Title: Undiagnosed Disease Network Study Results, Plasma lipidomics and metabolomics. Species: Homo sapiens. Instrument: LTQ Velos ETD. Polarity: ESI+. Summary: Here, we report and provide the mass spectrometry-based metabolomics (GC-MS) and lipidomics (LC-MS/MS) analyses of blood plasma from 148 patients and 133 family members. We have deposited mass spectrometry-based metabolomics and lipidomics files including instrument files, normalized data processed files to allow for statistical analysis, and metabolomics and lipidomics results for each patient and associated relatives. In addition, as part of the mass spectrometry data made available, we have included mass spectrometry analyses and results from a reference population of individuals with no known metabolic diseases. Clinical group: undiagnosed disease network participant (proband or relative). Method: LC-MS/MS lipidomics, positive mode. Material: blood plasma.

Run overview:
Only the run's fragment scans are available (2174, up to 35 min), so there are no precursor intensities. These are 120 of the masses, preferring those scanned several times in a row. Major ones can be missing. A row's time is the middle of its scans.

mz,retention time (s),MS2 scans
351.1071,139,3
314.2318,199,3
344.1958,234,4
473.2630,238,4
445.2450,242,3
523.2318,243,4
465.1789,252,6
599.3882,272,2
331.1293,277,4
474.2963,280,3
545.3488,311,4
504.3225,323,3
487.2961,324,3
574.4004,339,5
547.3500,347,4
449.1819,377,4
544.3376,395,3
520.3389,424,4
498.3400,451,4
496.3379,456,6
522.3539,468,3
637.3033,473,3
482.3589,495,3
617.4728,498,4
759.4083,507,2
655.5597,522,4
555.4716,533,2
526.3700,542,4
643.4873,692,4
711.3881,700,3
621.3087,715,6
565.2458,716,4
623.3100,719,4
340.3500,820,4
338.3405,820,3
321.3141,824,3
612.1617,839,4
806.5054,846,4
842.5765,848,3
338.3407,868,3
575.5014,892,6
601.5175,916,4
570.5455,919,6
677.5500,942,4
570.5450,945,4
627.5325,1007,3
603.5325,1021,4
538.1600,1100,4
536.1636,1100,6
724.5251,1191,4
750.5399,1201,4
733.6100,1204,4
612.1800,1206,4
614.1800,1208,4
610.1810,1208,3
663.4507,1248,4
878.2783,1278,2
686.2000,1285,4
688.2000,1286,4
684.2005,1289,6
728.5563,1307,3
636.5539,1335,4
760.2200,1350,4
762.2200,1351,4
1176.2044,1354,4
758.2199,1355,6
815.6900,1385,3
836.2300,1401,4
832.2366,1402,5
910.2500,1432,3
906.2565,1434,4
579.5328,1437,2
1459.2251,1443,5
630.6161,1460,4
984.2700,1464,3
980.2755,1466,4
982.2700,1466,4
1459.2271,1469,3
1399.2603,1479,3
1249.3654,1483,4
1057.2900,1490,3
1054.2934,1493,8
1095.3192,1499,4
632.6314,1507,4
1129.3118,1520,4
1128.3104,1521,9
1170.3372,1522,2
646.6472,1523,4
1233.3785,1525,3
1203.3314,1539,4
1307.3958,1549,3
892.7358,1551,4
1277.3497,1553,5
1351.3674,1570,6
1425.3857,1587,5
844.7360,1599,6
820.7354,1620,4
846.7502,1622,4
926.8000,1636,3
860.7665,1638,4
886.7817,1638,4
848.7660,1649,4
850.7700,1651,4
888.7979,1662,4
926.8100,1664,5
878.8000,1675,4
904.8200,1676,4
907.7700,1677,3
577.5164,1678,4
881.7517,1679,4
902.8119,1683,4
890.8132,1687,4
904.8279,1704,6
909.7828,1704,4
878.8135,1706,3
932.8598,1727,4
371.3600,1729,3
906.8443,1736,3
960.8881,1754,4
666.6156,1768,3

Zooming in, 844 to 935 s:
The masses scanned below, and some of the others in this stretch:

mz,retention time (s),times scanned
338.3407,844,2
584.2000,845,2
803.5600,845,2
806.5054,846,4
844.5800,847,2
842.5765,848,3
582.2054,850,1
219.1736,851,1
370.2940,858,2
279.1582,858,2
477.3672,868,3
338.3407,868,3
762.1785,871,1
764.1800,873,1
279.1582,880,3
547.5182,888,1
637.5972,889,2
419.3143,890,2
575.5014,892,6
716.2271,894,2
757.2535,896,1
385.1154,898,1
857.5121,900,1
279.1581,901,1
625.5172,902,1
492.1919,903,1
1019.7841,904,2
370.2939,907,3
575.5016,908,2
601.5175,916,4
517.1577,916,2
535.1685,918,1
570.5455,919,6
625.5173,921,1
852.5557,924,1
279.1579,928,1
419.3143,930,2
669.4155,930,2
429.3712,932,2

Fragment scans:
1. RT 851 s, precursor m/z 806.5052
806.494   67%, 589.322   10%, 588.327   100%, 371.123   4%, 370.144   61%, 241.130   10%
Ion C48H69N3NaO6+, likely [M+Na]+ of C48H69N3O6; structure open. A better scan would help confirm this. Confidence 0.75.
Peak formulas, by exact mass: 241.130 C13H18N2NaO+ | 370.144 C24H20NO3+ | 588.327 C34H47NNaO6+ | 589.322 C33H46N2NaO6+

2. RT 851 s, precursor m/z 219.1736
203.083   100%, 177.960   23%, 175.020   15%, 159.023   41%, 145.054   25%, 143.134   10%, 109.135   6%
Ion formula probably C15H23O+. A better scan would help confirm this. Much of the strong signal is not assigned to this ion.

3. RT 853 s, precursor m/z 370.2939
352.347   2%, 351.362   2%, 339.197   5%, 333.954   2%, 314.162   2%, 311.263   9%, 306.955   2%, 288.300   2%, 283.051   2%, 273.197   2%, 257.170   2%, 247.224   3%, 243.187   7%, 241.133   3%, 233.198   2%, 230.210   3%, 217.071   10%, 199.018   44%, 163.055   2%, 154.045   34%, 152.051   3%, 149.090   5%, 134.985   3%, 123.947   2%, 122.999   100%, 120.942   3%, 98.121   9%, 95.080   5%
Ion formula probably C21H40NO4+. Much of the strong signal is not assigned to this ion.

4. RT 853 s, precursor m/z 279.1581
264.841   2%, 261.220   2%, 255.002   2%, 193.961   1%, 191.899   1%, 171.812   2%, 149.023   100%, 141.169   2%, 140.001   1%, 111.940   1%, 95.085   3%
Tentatively Dibutyl phthalate, CCCCOC(=O)c1ccccc1C(=O)OCCCC or a related isomer (C16H22O4, [M+H]+). Confidence 0.51.
Peak formulas, by exact mass: 149.023 C8H5O3+

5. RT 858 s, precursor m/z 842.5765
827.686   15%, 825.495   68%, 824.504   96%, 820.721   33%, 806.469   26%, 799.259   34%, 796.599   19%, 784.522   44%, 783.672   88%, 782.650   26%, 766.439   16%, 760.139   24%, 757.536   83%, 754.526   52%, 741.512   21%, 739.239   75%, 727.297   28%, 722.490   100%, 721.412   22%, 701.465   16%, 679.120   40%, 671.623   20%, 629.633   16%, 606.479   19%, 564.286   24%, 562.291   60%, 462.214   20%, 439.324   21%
Ion formula probably C50H76N5O6+. Another ion of the same compound would help confirm this.

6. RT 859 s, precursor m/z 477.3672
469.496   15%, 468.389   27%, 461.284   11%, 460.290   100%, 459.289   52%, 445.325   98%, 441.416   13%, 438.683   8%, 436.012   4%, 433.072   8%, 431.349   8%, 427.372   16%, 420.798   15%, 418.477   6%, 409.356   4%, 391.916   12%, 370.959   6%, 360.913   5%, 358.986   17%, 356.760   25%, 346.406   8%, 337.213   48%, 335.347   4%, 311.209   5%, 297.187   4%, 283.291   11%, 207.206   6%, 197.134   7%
Ion formula probably C28H49N2O4+. A better scan would help confirm this. Much of the strong signal is not assigned to this ion.

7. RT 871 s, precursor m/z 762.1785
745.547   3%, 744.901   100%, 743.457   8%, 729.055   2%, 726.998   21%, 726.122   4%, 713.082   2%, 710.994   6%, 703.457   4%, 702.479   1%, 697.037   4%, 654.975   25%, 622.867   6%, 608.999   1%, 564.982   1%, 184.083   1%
Reads as siloxane background ion. A better scan would help confirm this. Confidence 0.93.

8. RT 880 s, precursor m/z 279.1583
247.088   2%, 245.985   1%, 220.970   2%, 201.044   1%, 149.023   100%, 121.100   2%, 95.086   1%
Ion C16H23O4+, likely [M+H]+ of C16H22O4; structure open. Confidence 0.91.
Peak formulas, by exact mass: 149.023 C8H5O3+

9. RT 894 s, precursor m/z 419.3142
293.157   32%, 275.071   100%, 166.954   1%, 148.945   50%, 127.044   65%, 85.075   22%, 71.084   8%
Ion formula probably C26H43O4+. A better scan would help confirm this. Much of the strong signal is not assigned to this ion.

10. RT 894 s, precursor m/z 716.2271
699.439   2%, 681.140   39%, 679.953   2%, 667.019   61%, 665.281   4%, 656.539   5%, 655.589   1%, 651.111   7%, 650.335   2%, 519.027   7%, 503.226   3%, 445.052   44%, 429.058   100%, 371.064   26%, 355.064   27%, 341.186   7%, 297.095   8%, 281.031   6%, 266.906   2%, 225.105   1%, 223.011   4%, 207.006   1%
Reads as siloxane background ion. A better scan would help confirm this. Confidence 0.93.

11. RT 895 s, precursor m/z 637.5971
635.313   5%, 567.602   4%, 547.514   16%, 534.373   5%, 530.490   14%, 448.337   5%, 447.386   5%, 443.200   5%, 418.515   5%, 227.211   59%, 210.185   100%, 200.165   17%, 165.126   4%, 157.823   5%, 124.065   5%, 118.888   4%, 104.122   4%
Formula candidates: C43H77N2O+, score 0.09. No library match.

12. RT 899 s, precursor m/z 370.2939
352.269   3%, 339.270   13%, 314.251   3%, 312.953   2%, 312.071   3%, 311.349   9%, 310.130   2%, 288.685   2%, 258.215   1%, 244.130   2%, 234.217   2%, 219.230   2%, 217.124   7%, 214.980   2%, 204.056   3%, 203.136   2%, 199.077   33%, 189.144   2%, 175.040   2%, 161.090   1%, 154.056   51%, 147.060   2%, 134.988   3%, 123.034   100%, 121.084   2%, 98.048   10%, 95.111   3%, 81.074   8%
Ion formula probably C21H40NO4+. A better scan would help confirm this.

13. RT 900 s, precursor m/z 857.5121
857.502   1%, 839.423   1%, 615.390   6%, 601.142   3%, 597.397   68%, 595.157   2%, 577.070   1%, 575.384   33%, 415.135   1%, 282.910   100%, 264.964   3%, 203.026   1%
Probably PI 34:2, C43H79O13P, as [M+Na]+. A better scan would help confirm this. Confidence 0.79.
Peak formulas, by exact mass: 575.384 C32H57NaO5P+

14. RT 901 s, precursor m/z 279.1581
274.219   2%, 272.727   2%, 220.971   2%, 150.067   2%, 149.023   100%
Ion C16H23O4+, likely [M+H]+ of C16H22O4; structure open. Confidence 0.77.
Peak formulas, by exact mass: 149.023 C8H5O3+
Candidates for C16H22O4 [M+H]+, with the chance of each: Dibutyl phthalate, CCCCOC(=O)c1ccccc1C(=O)OCCCC, p=0.27 | Diisobutyl phthalate, CC(C)COC(=O)c1ccccc1C(=O)OCC(C)C, p=0.05 | Octyl hydrogen phthalate, CCCCCCCCOC(=O)c1ccccc1C(=O)O, p=0.04 | other, p=0.64

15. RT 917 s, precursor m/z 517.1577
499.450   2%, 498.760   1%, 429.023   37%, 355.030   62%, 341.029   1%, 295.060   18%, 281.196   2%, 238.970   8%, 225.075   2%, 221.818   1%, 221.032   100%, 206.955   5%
Reads as siloxane background ion. A better scan would help confirm this. Confidence 0.93.

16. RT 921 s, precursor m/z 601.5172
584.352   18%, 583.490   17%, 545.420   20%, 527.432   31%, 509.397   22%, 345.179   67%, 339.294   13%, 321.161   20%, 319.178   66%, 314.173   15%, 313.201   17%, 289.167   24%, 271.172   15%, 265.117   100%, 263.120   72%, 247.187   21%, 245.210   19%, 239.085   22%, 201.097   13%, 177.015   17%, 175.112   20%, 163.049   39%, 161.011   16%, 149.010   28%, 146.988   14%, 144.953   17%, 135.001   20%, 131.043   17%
Ion formula probably C39H69O4+. A better scan would help confirm this. Much of the strong signal is not assigned to this ion.

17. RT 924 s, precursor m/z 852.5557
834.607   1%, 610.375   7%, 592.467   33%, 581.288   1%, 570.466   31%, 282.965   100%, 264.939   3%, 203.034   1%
Ion formula probably C43H83NO13P+. Another ion of the same compound would help confirm this.

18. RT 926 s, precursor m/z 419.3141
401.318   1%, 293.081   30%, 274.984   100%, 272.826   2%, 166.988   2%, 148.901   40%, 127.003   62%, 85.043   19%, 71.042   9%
Ion formula probably C26H43O4+. Much of the strong signal is not assigned to this ion.

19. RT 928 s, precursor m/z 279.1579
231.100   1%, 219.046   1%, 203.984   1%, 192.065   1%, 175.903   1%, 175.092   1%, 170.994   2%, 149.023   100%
Ion C16H23O4+, likely [M+H]+ of C16H22O4; structure open. Confidence 0.89.
Peak formulas, by exact mass: 149.023 C8H5O3+
Candidates for C16H22O4 [M+H]+, with the chance of each: Dibutyl phthalate, CCCCOC(=O)c1ccccc1C(=O)OCCCC, p=0.29 | Diisobutyl phthalate, CC(C)COC(=O)c1ccccc1C(=O)OCC(C)C, p=0.07 | Octyl hydrogen phthalate, CCCCCCCCOC(=O)c1ccccc1C(=O)O, p=0.05 | other, p=0.59

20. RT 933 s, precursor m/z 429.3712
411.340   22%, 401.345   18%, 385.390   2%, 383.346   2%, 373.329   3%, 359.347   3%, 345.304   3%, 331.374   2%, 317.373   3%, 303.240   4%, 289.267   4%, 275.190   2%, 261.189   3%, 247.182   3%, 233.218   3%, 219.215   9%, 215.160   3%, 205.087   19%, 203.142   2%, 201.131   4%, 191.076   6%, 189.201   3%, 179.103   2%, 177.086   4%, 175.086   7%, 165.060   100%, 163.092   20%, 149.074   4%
Ion formula C29H49O2+; adduct and structure open. A better scan would help confirm this. Much of the strong signal is not assigned to this ion.

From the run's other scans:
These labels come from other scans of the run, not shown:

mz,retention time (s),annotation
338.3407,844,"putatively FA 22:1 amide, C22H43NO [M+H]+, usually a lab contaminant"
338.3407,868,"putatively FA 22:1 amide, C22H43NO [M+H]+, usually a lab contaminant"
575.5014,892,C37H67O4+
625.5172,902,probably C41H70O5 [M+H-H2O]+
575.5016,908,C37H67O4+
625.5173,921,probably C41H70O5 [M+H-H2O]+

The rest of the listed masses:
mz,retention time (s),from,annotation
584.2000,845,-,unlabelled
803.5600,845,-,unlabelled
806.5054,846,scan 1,probably C48H69N3O6 [M+Na]+
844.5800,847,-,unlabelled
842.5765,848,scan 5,tentatively C50H76N5O6+
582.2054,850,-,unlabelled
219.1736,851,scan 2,tentatively C15H23O+ (the spectrum may be mixed)
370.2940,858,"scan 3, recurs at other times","tentatively C21H40NO4+ (the spectrum may be mixed) (perhaps background, or a peak's tail)"
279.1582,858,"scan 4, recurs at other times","tentatively Dibutyl phthalate or an isomer, C16H22O4 [M+H]+, usually a lab contaminant (perhaps background, or a peak's tail)"
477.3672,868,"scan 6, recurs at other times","tentatively C28H49N2O4+ (the spectrum may be mixed) (perhaps background, or a peak's tail)"
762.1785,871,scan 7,probably a siloxane background ion
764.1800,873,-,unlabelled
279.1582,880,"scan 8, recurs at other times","probably C16H22O4 [M+H]+ (perhaps background, or a peak's tail)"
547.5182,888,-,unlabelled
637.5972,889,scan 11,unlabelled
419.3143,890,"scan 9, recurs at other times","tentatively C26H43O4+ (the spectrum may be mixed) (perhaps background, or a peak's tail)"
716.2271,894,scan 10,probably a siloxane background ion
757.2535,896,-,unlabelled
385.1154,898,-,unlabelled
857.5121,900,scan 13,"likely PI 34:2, C43H79O13P [M+Na]+"
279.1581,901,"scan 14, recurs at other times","probably C16H22O4 [M+H]+ (perhaps background, or a peak's tail)"
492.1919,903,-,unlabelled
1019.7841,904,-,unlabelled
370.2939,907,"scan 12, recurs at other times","tentatively C21H40NO4+ (perhaps background, or a peak's tail)"
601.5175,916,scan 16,tentatively C39H69O4+ (the spectrum may be mixed)
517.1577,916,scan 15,probably a siloxane background ion
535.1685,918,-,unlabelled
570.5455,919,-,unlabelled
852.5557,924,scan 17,tentatively C43H83NO13P+
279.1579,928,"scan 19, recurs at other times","probably C16H22O4 [M+H]+ (perhaps background, or a peak's tail)"
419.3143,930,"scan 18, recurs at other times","tentatively C26H43O4+ (the spectrum may be mixed) (perhaps background, or a peak's tail)"
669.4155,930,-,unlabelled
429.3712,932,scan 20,probably C29H49O2+ (the spectrum may be mixed)